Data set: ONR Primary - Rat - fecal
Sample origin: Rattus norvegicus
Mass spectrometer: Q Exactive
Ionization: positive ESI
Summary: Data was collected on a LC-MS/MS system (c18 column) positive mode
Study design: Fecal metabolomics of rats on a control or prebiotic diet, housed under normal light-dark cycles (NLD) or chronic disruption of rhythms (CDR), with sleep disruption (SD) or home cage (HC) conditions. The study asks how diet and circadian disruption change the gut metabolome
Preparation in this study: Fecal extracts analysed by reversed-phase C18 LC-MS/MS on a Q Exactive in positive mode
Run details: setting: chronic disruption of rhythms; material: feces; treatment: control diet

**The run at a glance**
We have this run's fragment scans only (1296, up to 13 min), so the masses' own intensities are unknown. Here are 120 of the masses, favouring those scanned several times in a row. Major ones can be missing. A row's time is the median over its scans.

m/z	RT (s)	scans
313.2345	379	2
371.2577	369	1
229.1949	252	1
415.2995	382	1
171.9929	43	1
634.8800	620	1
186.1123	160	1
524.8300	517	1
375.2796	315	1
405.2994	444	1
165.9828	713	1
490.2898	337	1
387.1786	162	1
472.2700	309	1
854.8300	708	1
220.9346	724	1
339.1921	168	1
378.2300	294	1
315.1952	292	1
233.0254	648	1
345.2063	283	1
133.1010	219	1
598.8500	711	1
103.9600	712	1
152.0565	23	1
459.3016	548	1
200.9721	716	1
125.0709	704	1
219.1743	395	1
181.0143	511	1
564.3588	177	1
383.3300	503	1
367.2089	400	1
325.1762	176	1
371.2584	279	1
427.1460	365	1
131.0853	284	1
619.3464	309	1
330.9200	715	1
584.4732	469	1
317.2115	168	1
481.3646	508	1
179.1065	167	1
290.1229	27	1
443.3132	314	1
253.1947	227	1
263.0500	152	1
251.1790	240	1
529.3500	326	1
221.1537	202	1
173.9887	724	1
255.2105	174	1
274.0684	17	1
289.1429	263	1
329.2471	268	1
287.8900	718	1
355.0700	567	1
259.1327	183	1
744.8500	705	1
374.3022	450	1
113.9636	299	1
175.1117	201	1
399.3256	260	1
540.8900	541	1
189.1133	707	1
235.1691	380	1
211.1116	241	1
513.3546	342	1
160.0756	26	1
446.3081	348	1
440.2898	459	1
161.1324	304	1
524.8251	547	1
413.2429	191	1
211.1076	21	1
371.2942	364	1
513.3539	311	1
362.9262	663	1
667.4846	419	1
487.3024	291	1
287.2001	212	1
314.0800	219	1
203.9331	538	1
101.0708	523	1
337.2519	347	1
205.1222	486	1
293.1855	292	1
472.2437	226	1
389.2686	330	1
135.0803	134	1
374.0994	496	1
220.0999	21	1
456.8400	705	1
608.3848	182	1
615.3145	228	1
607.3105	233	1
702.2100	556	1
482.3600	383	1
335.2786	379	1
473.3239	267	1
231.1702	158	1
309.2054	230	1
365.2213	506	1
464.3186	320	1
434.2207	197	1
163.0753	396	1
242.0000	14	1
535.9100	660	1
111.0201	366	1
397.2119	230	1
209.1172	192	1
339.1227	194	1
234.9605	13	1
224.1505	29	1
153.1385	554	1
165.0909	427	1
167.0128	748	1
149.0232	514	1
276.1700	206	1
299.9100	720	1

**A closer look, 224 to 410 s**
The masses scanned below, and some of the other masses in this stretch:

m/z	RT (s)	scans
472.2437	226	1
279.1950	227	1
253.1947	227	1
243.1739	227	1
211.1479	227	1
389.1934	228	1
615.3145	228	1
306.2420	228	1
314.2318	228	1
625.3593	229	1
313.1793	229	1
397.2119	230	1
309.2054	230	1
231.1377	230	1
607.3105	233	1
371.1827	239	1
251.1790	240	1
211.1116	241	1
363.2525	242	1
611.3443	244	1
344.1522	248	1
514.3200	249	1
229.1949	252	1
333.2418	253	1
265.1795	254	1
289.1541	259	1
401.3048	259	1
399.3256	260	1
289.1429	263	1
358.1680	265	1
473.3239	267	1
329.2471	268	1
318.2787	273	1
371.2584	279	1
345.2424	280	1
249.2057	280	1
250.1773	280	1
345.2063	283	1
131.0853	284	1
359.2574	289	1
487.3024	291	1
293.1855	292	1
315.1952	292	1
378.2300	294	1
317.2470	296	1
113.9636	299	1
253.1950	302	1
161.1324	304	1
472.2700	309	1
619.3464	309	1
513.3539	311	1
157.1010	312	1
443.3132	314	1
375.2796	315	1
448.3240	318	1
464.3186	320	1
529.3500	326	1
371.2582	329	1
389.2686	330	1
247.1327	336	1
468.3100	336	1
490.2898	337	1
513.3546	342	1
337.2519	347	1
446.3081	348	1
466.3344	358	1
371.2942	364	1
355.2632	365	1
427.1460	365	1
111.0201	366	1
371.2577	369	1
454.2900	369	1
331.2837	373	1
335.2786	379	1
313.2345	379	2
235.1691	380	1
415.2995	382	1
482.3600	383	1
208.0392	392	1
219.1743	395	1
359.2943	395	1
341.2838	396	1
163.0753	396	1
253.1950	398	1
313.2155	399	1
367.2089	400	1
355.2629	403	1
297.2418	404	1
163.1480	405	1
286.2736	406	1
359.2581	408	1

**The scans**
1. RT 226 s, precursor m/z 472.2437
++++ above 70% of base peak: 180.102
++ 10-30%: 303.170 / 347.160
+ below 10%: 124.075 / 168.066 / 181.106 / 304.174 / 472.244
Ion formula C25H34N3O6+; adduct and structure open. A better scan would help confirm this. Confidence 0.92.
Fragment ions:
- 124.075: C7H10NO+
- 168.066: C8H10NO3+
- 180.102: C10H14NO2+
- 303.170: C17H23N2O3+
- 347.160: C18H23N2O5+
- 472.244: precursor

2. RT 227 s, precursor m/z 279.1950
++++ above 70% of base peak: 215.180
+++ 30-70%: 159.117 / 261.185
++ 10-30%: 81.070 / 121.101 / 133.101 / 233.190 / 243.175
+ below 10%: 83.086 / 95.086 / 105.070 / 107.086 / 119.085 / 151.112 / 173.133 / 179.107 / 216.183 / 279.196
Ion C17H27O3+, likely [M+H]+ of C17H26O3; structure open. Confidence 0.76.
Fragment ions:
- 81.070: C6H9+
- 83.086: C6H11+
- 95.086: C7H11+
- 105.070: C8H9+
- 107.086: C8H11+
- 119.085: C9H11+
- 121.101: C9H13+
- 133.101: C10H13+
- 151.112: C10H15O+
- 159.117: C12H15+
- 173.133: C13H17+
- 179.107: C11H15O2+
- 215.180: C16H23+ loss of CH2O2 + H2O
- 233.190: C16H25O+ loss of CH2O2
- 243.175: C17H23O+ loss of 2 H2O
- 261.185: C17H25O2+ loss of H2O
- 279.196: precursor

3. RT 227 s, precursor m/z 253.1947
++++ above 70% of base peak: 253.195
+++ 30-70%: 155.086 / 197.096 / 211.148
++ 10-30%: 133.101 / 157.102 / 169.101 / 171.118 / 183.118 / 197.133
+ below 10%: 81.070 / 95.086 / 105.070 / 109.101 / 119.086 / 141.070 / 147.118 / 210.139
Ion formula C19H25+; adduct and structure open. Confidence 1.00.
Fragment ions:
- 81.070: C6H9+
- 95.086: C7H11+
- 105.070: C8H9+
- 109.101: C8H13+
- 119.086: C9H11+
- 133.101: C10H13+
- 141.070: C11H9+
- 147.118: C11H15+
- 155.086: C12H11+ loss of C7H14
- 157.102: C12H13+ loss of C7H12
- 169.101: C13H13+ loss of C6H12
- 171.118: C13H15+ loss of C6H10
- 183.118: C14H15+ loss of C5H10
- 197.133: C15H17+ loss of C4H8
- 211.148: C16H19+ loss of C3H6
- 253.195: precursor
Ranked candidates:
- Dehydroepiandrosterone, CC12CCC3C(CC=C4CC(O)CCC43C)C1CCC2=O as [M+H-2H2O]+ 0.18
- C=C1CCCC2(C)c3ccc(C(C)C)cc3C(O)CC12 as [M+H-H2O]+ 0.07
- CC(C)c1ccc2c(c1)CCC1C(O)(CO)CCCC21C as [M+H-2H2O]+ 0.04
- 8-(4-propan-2-ylphenyl)tricyclo[5.2.1.02,6]decan-8-ol, CC(C)c1ccc(C2(O)CC3CC2C2CCCC32)cc1 as [M+H-H2O]+ 0.04
- other 0.67

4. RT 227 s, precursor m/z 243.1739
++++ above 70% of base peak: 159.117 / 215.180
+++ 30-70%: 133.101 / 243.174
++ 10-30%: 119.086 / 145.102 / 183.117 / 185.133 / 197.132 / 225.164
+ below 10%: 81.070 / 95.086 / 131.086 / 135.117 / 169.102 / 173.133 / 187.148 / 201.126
Appears at about the same time as scan 2, and the two masses fit one molecule, C17H26O3, as [M+H]+ there and [M+H-2H2O]+ here. That would make the ion C17H23O+.
Fragment ions:
- 81.070: C6H9+
- 95.086: C7H11+
- 119.086: C9H11+
- 131.086: C10H11+
- 133.101: C10H13+
- 135.117: C10H15+
- 145.102: C11H13+ loss of C6H10O
- 159.117: C12H15+ loss of C5H8O
- 169.102: C13H13+ loss of C4H10O
- 173.133: C13H17+ loss of C4H6O
- 183.117: C14H15+ loss of C3H8O
- 185.133: C14H17+ loss of C3H6O
- 187.148: C14H19+ loss of C3H4O
- 197.132: C15H17+ loss of C2H6O
- 215.180: C16H23+ loss of CO
- 225.164: C17H21+ loss of H2O
- 243.174: precursor

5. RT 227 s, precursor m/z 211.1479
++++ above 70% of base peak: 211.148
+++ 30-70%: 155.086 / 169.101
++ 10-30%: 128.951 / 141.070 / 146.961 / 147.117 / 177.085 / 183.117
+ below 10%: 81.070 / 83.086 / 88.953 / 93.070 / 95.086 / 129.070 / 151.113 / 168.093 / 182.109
Ion formula C16H19+; adduct and structure open. Confidence 0.99.
Fragment ions:
- 81.070: C6H9+
- 83.086: C6H11+
- 93.070: C7H9+
- 95.086: C7H11+
- 129.070: C10H9+ loss of C6H10
- 141.070: C11H9+ loss of C5H10
- 147.117: C11H15+ loss of C5H4
- 155.086: C12H11+ loss of C4H8
- 168.093: C13H12+•
- 169.101: C13H13+ loss of C3H6
- 182.109: C14H14+•
- 183.117: C14H15+ loss of C2H4
- 211.148: precursor

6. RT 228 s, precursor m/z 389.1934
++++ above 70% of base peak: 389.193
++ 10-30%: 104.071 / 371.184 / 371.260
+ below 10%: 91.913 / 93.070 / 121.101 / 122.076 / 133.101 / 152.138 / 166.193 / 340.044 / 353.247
Best ion formula, uncertain: C20H30NaO6+.

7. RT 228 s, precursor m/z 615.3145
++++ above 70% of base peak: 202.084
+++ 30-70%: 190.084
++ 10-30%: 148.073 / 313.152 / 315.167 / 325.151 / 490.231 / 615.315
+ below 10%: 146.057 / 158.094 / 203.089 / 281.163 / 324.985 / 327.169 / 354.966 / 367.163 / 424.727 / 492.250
[M+Na]+ of C33H44N4O6; best candidate, uncertain: Urobilinogen, CCC1=C(C)C(Cc2[nH]c(Cc3[nH]c(CC4NC(=O)C(C)=C4CC)c(C)c3CCC(=O)O)c(CCC(=O)O)c2C)NC1=O. Confidence 0.67. Class: Tetrapyrroles and derivatives.
Fragment ions:
- 146.057: C7H9NNaO+
- 148.073: C7H11NNaO+
- 190.084: C9H13NNaO2+
- 202.084: C10H13NNaO2+
- 313.152: C16H22N2NaO3+
- 327.169: C17H24N2NaO3+
- 490.231: C26H33N3NaO5+
- 615.315: precursor
Ranked candidates for C33H44N4O6 [M+Na]+:
- Urobilinogen, CCC1=C(C)C(Cc2[nH]c(Cc3[nH]c(CC4NC(=O)C(C)=C4CC)c(C)c3CCC(=O)O)c(CCC(=O)O)c2C)NC1=O 0.67
- CCC1=C(C)C(Cc2[nH]c(Cc3[nH]c(CC4NC(=O)C(CC)=C4C)c(C)c3CCC(=O)O)c(CCC(=O)O)c2C)NC1=O 0.08
- other 0.25

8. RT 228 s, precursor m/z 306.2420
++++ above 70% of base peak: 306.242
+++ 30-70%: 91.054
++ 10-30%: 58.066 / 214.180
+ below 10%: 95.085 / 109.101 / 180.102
Ion C19H32NO2+, likely [M]+ of C19H32NO2; structure open. Confidence 0.97. Class: Benzene and substituted derivatives.
Fragment ions:
- 58.066: C3H8N+
- 91.054: C7H7+
- 180.102: C10H14NO2+
- 214.180: C12H24NO2+ loss of C7H8
- 306.242: precursor
Ranked candidates for C19H32NO2 [M]+:
- C[N+](C)(CCCCCCCCCC(=O)O)Cc1ccccc1 (in silico) 0.21
- other 0.79

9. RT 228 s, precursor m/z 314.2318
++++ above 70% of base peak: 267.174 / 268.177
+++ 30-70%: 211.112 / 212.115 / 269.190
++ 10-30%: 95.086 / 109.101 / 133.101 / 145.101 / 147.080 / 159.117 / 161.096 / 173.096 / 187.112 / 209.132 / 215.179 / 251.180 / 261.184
Ion formula C17H32NO4+; adduct and structure open. A better scan would help confirm this. Some main peaks are unassigned, so the spectrum may be mixed.

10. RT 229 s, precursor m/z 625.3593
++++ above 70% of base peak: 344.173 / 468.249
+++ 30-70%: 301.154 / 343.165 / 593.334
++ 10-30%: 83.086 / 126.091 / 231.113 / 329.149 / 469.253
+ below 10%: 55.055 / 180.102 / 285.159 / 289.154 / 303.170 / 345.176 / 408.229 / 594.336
Ion C34H49N4O7+, likely [M+H]+ of C34H48N4O7; structure open. Confidence 0.98. Class: Tetrapyrroles and derivatives.
Fragment ions:
- 55.055: C4H7+
- 83.086: C6H11+
- 126.091: C7H12NO+
- 180.102: C10H14NO2+
- 231.113: C13H15N2O2+
- 285.159: C17H21N2O2+
- 289.154: C16H21N2O3+
- 301.154: C17H21N2O3+
- 329.149: C18H21N2O4+
- 343.165: C19H23N2O4+
- 344.173: C19H24N2O4+•
- 408.229: C24H30N3O3+
- 468.249: C26H34N3O5+
- 593.334: C33H45N4O6+ loss of CH4O

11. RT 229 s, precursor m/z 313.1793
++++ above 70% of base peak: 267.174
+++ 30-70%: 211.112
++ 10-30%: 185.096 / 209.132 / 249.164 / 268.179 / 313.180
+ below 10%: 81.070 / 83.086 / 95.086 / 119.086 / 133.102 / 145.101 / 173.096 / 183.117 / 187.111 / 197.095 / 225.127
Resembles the [M+H-H2O]+ spectrum of 7-hydroxy-1,4a-dimethyl-9-oxo-7-propan-2-yl-2,3,4,4b,5,6,10,10a-octahydrophenanthrene-1-carboxylic acid (CC(C)C1(O)C=C2C(=O)CC3C(C)(C(=O)O)CCCC3(C)C2CC1, m/z 317.2111); the precursor differs by -H4. Ion formula C20H25O3+. Treat the relationship as a lead only.
Fragment ions:
- 81.070: C6H9+
- 95.086: C7H11+
- 119.086: C9H11+
- 133.102: C10H13+
- 145.101: C11H13+
- 183.117: C14H15+
- 185.096: C13H13O+
- 197.095: C14H13O+
- 209.132: C16H17+
- 211.112: C15H15O+
- 225.127: C16H17O+ loss of C4H8O2
- 249.164: C19H21+ loss of CH2O2 + H2O
- 267.174: C19H23O+ loss of CH2O2
- 313.180: precursor

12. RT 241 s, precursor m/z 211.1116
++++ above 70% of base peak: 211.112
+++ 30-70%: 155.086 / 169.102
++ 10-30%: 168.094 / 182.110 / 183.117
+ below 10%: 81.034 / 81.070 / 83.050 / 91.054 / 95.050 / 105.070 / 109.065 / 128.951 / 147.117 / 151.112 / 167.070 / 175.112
Ion formula C15H15O+; adduct and structure open. Confidence 1.00.
Fragment ions:
- 81.034: C5H5O+
- 81.070: C6H9+
- 83.050: C5H7O+
- 91.054: C7H7+
- 95.050: C6H7O+
- 105.070: C8H9+
- 109.065: C7H9O+
- 155.086: C12H11+ loss of C3H4O
- 168.094: C13H12+•
- 169.102: C13H13+ loss of C2H2O
- 182.110: C14H14+•
- 183.117: C14H15+ loss of CO
- 211.112: precursor

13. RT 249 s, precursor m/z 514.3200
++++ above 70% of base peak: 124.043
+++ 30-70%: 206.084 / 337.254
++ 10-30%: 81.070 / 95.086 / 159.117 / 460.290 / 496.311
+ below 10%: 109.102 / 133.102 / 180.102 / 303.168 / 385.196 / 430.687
Ion C27H48NO6S+, likely [M+H]+ of C27H47NO6S; structure open. Confidence 0.95. Class: Steroids and steroid derivatives.
Fragment ions:
- 81.070: C6H9+
- 95.086: C7H11+
- 109.102: C8H13+
- 124.043: C3H10NO2S+
- 133.102: C10H13+
- 159.117: C12H15+
- 180.102: C10H14NO2+
- 206.084: C8H16NO3S+
- 337.254: C24H33O+
- 460.290: C27H42NO3S+ loss of 3 H2O
- 496.311: C27H46NO5S+ loss of H2O
Ranked candidates for C27H47NO6S [M+H]+:
- CC(CCC(=O)NCCS(C)(=O)=O)C1CCC2C3C(O)CC4CC(O)CCC4(C)C3CC(O)C12C 0.17
- CC(CCC(=O)NCCS(C)(=O)=O)C1CCC2C3C(O)C(O)C4CC(O)CCC4(C)C3CCC12C (in silico) 0.04
- other 0.79

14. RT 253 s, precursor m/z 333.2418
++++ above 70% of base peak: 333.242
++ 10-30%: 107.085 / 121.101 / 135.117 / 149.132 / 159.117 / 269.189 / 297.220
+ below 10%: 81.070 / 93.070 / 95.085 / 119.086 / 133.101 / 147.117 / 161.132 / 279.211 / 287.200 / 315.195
Level 3: C21H32O3 | [M+H]+ | Alfaxalone or isomer | CC(=O)C1CCC2C3CCC4CC(O)CCC4(C)C3C(=O)CC12C. (Steroids and steroid derivatives).
Fragment ions:
- 81.070: C6H9+
- 93.070: C7H9+
- 95.085: C7H11+
- 107.085: C8H11+
- 119.086: C9H11+
- 121.101: C9H13+
- 133.101: C10H13+
- 135.117: C10H15+
- 147.117: C11H15+
- 149.132: C11H17+
- 159.117: C12H15+
- 279.211: C21H27+ loss of 3 H2O
- 297.220: C21H29O+ loss of 2 H2O
- 333.242: precursor

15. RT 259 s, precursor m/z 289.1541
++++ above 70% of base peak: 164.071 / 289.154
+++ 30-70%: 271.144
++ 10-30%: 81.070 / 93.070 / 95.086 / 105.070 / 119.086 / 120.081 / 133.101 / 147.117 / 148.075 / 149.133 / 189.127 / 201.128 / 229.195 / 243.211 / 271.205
Ion formula C16H21N2O3+; adduct and structure open. Confidence 0.97.
Fragment ions:
- 81.070: C6H9+
- 93.070: C7H9+
- 95.086: C7H11+
- 105.070: C8H9+
- 119.086: C9H11+
- 120.081: C8H10N+
- 133.101: C10H13+
- 147.117: C11H15+
- 148.075: C9H10NO+
- 149.133: C11H17+
- 164.071: C9H10NO2+
- 189.127: C13H17O+
- 201.128: C14H17O+ loss of C2H4N2O2
- 271.144: C16H19N2O2+ loss of H2O
- 289.154: precursor

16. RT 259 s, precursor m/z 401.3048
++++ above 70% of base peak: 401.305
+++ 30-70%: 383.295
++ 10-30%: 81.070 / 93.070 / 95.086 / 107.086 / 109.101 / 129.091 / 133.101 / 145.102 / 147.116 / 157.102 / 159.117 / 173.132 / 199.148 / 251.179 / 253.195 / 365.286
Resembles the [M+H-2H2O]+ spectrum of Muricholic acid (CC(CCC(=O)O)C1CCC2C3C(O)C(O)C4CC(O)CCC4(C)C3CCC12C, m/z 373.2737); the precursor differs by +C2H4. Ion formula C26H41O3+. The formula is firmer than the structure.
Fragment ions:
- 81.070: C6H9+
- 93.070: C7H9+
- 95.086: C7H11+
- 107.086: C8H11+
- 109.101: C8H13+
- 129.091: C7H13O2+
- 133.101: C10H13+
- 145.102: C11H13+
- 147.116: C11H15+
- 157.102: C12H13+
- 159.117: C12H15+
- 173.132: C13H17+
- 199.148: C15H19+
- 383.295: C26H39O2+ loss of H2O
- 401.305: precursor

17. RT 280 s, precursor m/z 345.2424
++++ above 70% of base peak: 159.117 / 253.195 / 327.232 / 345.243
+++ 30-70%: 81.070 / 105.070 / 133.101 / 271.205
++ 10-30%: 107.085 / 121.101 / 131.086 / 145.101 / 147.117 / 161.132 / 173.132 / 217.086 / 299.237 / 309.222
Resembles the [M+H]+ spectrum of pregnenolone (CC(=O)C1CCC2C3CC=C4CC(O)CCC4(C)C3CCC12C, m/z 317.2475); the precursor differs by +CO. So [M+H]+ of C22H32O3. The link is tentative.
Fragment ions:
- 81.070: C6H9+
- 105.070: C8H9+
- 107.085: C8H11+
- 121.101: C9H13+
- 131.086: C10H11+
- 133.101: C10H13+
- 145.101: C11H13+
- 147.117: C11H15+
- 159.117: C12H15+
- 161.132: C12H17+
- 173.132: C13H17+
- 299.237: C21H31O+ loss of CH2O2
- 309.222: C22H29O+ loss of 2 H2O
- 327.232: C22H31O2+ loss of H2O
- 345.243: precursor

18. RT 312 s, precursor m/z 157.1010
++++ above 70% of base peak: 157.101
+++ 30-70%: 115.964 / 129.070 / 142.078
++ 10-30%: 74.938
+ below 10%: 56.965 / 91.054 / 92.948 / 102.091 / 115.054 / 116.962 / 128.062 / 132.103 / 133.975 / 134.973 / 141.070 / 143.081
Ion formula C12H13+; adduct and structure open. Confidence 1.00.
Fragment ions:
- 115.054: C9H7+ loss of C3H6
- 128.062: C10H8+•
- 129.070: C10H9+ loss of C2H4
- 141.070: C11H9+ loss of CH4
- 142.078: C11H10+•
- 157.101: precursor

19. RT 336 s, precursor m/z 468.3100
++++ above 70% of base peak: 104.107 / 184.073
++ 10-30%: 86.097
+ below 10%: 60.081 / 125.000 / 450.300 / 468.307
C22H47NO7P, seen as [M]+: LPC 14:0. Compound class: lysophosphatidylcholine.
Fragment ions:
- 60.081: C3H10N+
- 86.097: C5H12N+
- 104.107: C5H14NO+
- 125.000: C2H6O4P+
- 184.073: C5H15NO4P+
- 450.300: C22H45NO6P+ loss of H2O
- 468.307: precursor

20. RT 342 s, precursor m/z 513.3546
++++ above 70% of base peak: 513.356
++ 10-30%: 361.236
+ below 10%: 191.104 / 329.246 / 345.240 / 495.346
Ion C30H50NaO5+, likely [M+Na]+ of C30H50O5; structure open. Confidence 0.98. Class: Prenol lipids.
Fragment ions:
- 191.104: C10H16NaO2+
- 329.246: C20H34NaO2+
- 345.240: C20H34NaO3+
- 495.346: C30H48NaO4+ loss of H2O
- 513.356: precursor

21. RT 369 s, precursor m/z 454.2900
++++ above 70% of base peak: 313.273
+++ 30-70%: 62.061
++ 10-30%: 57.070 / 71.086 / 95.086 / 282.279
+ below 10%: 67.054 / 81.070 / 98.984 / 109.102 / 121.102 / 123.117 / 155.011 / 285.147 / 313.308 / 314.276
Lipid LPE 16:0 (C21H44NO7P, [M+H]+); chains and positions are not fixed. Confidence 0.92.
Fragment ions:
- 57.070: C4H9+
- 62.061: C2H8NO+
- 71.086: C5H11+
- 81.070: C6H9+
- 95.086: C7H11+
- 98.984: H4O4P+
- 109.102: C8H13+
- 123.117: C9H15+
- 155.011: C3H8O5P+
- 282.279: C18H36NO+
- 285.147: C11H26O6P+
- 313.273: C19H37O3+

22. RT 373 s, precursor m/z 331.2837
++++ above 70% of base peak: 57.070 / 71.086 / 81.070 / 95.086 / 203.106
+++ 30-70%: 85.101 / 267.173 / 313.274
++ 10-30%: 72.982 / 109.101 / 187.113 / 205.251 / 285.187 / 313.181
Ion formula C19H39O4+; adduct and structure open. Confidence 1.00.
Fragment ions:
- 57.070: C4H9+
- 71.086: C5H11+
- 81.070: C6H9+
- 85.101: C6H13+
- 95.086: C7H11+
- 109.101: C8H13+
- 313.274: C19H37O3+ loss of H2O

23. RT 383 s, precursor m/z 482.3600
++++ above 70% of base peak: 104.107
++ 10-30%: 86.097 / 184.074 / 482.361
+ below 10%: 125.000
Lipid LPC O-16:0 (C24H52NO6P, [M+H]+), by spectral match. Belongs to ether lysophosphatidylcholine.
Fragment ions:
- 86.097: C5H12N+
- 104.107: C5H14NO+
- 125.000: C2H6O4P+
- 184.074: C5H15NO4P+
- 482.361: precursor

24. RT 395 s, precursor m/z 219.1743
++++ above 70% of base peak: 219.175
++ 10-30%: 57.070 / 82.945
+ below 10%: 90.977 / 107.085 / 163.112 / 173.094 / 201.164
Ion C15H23O+, likely [M+H]+ of C15H22O; structure open. Confidence 0.92.
Fragment ions:
- 57.070: C4H9+
- 107.085: C8H11+
- 163.112: C11H15O+ loss of C4H8
- 201.164: C15H21+ loss of H2O
- 219.175: precursor
Ranked candidates:
- 3,5-Di-tert-butylbenzaldehyde, CC(C)(C)c1cc(C=O)cc(C(C)(C)C)c1 as [M+H]+ 0.37
- 3,5-Di-tert-butyl-4-hydroxybenzyl alcohol, CC(C)(C)c1cc(CO)cc(C(C)(C)C)c1O as [M+H-H2O]+ 0.05
- other 0.58

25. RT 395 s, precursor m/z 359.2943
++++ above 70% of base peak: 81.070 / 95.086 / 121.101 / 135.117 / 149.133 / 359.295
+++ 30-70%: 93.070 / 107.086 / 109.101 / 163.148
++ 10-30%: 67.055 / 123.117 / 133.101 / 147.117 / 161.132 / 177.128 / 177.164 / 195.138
[M+H-H2O]+, C24H40O3, CC(CCC(=O)O)C1CCC2C3CCC4CC(O)CCC4(C)C3CCC12C, Lithocholic acid [level 2]. Belongs to Lipids and lipid-like molecules / Steroids and steroid derivatives.
Fragment ions:
- 67.055: C5H7+
- 81.070: C6H9+
- 93.070: C7H9+
- 95.086: C7H11+
- 107.086: C8H11+
- 109.101: C8H13+
- 121.101: C9H13+
- 123.117: C9H15+
- 133.101: C10H13+
- 135.117: C10H15+
- 147.117: C11H15+
- 149.133: C11H17+
- 161.132: C12H17+
- 163.148: C12H19+
- 177.128: C12H17O+
- 177.164: C13H21+
- 195.138: C12H19O2+
- 359.295: precursor

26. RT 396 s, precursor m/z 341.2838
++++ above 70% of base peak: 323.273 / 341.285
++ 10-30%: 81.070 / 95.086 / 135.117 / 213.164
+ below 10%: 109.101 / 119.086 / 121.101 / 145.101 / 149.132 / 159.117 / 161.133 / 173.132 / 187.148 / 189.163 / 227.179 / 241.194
Ion formula C24H37O+; adduct and structure open. Confidence 1.00. Class: Steroids and steroid derivatives.
Fragment ions:
- 81.070: C6H9+
- 95.086: C7H11+
- 109.101: C8H13+
- 119.086: C9H11+
- 121.101: C9H13+
- 135.117: C10H15+
- 145.101: C11H13+
- 149.132: C11H17+
- 159.117: C12H15+
- 161.133: C12H17+
- 173.132: C13H17+
- 187.148: C14H19+
- 189.163: C14H21+
- 213.164: C16H21+
- 227.179: C17H23+
- 241.194: C18H25+
- 323.273: C24H35+ loss of H2O
- 341.285: precursor

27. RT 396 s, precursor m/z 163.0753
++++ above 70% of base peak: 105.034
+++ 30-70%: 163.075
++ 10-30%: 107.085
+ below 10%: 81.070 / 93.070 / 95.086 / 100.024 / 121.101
Ion formula C10H11O2+; adduct and structure open. Confidence 1.00.
Fragment ions:
- 81.070: C6H9+ loss of C4H2O2
- 105.034: C7H5O+ loss of C3H6O
- 107.085: C8H11+ loss of C2O2
- 163.075: precursor

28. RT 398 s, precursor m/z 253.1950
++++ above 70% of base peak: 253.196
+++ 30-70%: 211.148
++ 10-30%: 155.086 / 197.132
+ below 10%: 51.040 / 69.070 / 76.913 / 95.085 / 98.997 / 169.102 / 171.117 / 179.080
Ion formula C19H25+; adduct and structure open. Confidence 1.00.
Fragment ions:
- 69.070: C5H9+
- 95.085: C7H11+
- 155.086: C12H11+ loss of C7H14
- 169.102: C13H13+ loss of C6H12
- 171.117: C13H15+ loss of C6H10
- 197.132: C15H17+ loss of C4H8
- 211.148: C16H19+ loss of C3H6
- 253.196: precursor

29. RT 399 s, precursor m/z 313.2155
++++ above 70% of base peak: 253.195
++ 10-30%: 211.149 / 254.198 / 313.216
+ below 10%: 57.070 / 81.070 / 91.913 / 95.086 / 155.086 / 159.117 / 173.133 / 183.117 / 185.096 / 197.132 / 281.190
Ion formula C21H29O2+; adduct and structure open. Confidence 1.00. Class: Prenol lipids.
Fragment ions:
- 57.070: C4H9+
- 81.070: C6H9+
- 95.086: C7H11+
- 155.086: C12H11+
- 159.117: C12H15+
- 173.133: C13H17+
- 183.117: C14H15+
- 185.096: C13H13O+
- 211.149: C16H19+
- 253.195: C19H25+ loss of C2H4O2
- 313.216: precursor

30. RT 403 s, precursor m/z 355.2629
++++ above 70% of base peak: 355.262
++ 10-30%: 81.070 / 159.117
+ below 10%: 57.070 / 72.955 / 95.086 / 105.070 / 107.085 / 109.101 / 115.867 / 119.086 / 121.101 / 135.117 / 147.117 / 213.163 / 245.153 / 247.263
Ion formula C24H35O2+; adduct and structure open. Confidence 0.98. Class: Steroids and steroid derivatives.
Fragment ions:
- 57.070: C4H9+
- 81.070: C6H9+
- 95.086: C7H11+
- 105.070: C8H9+
- 107.085: C8H11+
- 109.101: C8H13+
- 119.086: C9H11+
- 121.101: C9H13+
- 135.117: C10H15+
- 147.117: C11H15+
- 159.117: C12H15+
- 213.163: C16H21+
- 245.153: C16H21O2+
- 355.262: precursor

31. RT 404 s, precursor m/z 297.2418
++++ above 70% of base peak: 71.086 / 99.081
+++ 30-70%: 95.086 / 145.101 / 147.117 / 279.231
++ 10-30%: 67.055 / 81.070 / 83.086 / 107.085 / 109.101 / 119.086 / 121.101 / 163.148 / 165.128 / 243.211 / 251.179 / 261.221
Ion formula C18H33O3+; adduct and structure open. Confidence 1.00.
Fragment ions:
- 67.055: C5H7+
- 71.086: C5H11+
- 81.070: C6H9+
- 83.086: C6H11+
- 95.086: C7H11+
- 99.081: C6H11O+
- 107.085: C8H11+
- 109.101: C8H13+
- 119.086: C9H11+
- 121.101: C9H13+
- 145.101: C11H13+
- 147.117: C11H15+
- 163.148: C12H19+
- 165.128: C11H17O+
- 243.211: C18H27+ loss of 3 H2O
- 261.221: C18H29O+ loss of 2 H2O
- 279.231: C18H31O2+ loss of H2O

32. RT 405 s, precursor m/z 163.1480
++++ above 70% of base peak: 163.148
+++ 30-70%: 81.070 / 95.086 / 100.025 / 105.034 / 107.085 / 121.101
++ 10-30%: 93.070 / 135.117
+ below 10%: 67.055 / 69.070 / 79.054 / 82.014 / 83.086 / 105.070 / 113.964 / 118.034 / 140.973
Ion formula C12H19+; adduct and structure open. Confidence 0.99.
Fragment ions:
- 67.055: C5H7+ loss of C7H12
- 69.070: C5H9+ loss of C7H10
- 79.054: C6H7+ loss of C6H12
- 81.070: C6H9+ loss of C6H10
- 83.086: C6H11+ loss of C6H8
- 93.070: C7H9+ loss of C5H10
- 95.086: C7H11+ loss of C5H8
- 105.070: C8H9+ loss of C4H10
- 107.085: C8H11+ loss of C4H8
- 121.101: C9H13+ loss of C3H6
- 135.117: C10H15+ loss of C2H4
- 163.148: precursor

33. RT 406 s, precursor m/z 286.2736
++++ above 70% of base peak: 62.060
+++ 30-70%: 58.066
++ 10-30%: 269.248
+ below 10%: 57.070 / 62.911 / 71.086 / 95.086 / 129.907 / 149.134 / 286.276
[M+H]+ of NAE 15:0, C17H35NO2 (rule-based lipid annotation).
Fragment ions:
- 57.070: C4H9+
- 58.066: C3H8N+
- 62.060: C2H8NO+
- 71.086: C5H11+
- 95.086: C7H11+
- 269.248: C17H33O2+ loss of NH3
- 286.276: precursor

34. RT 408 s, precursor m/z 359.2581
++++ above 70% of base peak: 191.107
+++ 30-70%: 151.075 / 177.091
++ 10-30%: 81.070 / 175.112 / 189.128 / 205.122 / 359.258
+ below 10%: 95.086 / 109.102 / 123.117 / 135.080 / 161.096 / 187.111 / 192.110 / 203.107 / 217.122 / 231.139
Ion formula C23H35O3+; adduct and structure open. Confidence 1.00.
Fragment ions:
- 81.070: C6H9+
- 95.086: C7H11+
- 109.102: C8H13+
- 123.117: C9H15+
- 135.080: C9H11O+
- 151.075: C9H11O2+
- 161.096: C11H13O+
- 175.112: C12H15O+
- 177.091: C11H13O2+
- 187.111: C13H15O+
- 189.128: C13H17O+
- 191.107: C12H15O2+
- 203.107: C13H15O2+
- 205.122: C13H17O2+
- 217.122: C14H17O2+
- 231.139: C15H19O2+
- 359.258: precursor

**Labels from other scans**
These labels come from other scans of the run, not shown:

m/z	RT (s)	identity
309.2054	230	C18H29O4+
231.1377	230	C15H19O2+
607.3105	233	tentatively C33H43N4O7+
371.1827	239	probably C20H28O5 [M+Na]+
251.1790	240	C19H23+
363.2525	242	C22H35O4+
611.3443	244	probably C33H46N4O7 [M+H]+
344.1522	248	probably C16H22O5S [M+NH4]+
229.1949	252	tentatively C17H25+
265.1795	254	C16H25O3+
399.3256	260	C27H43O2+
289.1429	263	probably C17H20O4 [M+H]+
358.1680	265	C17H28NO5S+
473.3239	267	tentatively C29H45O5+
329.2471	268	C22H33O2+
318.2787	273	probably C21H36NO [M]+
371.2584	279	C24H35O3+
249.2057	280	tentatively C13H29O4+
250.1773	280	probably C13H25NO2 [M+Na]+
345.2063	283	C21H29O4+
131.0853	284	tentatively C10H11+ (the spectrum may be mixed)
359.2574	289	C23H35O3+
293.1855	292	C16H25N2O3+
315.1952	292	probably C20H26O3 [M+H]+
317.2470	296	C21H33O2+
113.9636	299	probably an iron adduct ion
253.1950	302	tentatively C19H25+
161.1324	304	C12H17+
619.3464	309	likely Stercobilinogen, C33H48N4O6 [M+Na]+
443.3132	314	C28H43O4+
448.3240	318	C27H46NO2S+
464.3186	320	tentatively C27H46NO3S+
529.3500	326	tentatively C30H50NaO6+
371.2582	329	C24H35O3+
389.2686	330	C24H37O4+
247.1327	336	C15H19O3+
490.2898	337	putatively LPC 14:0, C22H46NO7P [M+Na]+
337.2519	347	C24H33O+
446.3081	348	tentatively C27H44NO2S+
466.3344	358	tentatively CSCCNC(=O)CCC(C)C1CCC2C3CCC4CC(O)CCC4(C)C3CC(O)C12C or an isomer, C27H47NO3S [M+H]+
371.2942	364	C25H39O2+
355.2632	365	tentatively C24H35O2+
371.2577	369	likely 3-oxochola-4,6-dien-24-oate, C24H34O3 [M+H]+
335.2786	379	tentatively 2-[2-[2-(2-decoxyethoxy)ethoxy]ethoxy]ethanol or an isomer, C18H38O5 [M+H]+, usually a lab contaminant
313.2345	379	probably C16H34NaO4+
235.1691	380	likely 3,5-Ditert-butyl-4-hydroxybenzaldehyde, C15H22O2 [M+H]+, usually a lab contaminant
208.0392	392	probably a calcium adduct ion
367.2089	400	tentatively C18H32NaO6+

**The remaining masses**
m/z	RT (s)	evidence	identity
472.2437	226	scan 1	probably C25H34N3O6+
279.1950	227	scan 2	probably C17H26O3 [M+H]+
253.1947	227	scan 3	C19H25+
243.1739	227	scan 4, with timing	probably [M+H-2H2O]+ of the molecule that gives 279.1950 (C17H26O3)
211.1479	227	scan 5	C16H19+
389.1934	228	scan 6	tentatively C20H30NaO6+
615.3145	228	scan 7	tentatively Urobilinogen, C33H44N4O6 [M+Na]+
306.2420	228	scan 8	probably C19H32NO2 [M]+
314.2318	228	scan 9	probably C17H32NO4+ (the spectrum may be mixed)
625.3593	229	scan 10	probably C34H48N4O7 [M+H]+
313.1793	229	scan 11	C20H25O3+
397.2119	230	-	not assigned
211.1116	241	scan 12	C15H15O+
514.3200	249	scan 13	probably C27H47NO6S [M+H]+
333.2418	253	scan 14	tentatively Alfaxalone or an isomer, C21H32O3 [M+H]+
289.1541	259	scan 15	C16H21N2O3+
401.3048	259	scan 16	C26H41O3+
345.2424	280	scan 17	probably C22H32O3 [M+H]+
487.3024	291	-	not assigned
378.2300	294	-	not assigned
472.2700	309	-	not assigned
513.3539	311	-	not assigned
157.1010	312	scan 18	C12H13+
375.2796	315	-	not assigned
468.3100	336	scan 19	putatively LPC 14:0, C22H47NO7P [M]+
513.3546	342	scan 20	probably C30H50O5 [M+Na]+
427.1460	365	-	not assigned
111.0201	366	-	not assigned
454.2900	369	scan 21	LPE 16:0, C21H44NO7P [M+H]+
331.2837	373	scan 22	C19H39O4+
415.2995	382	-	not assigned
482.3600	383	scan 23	putatively LPC O-16:0, C24H52NO6P [M+H]+
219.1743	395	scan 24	probably C15H22O [M+H]+
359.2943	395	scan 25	putatively Lithocholic acid, C24H40O3 [M+H-H2O]+
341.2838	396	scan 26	C24H37O+
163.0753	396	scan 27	C10H11O2+
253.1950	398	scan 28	C19H25+
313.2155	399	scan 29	C21H29O2+
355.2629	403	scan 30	C24H35O2+
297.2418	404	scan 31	C18H33O3+
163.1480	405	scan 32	C12H19+
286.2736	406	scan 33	NAE 15:0, C17H35NO2 [M+H]+
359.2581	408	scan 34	C23H35O3+

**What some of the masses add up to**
- At 227 s, 2 masses probably come from one molecule, C17H26O3: 279.1950 [M+H]+ and 243.1739 [M+H-2H2O]+.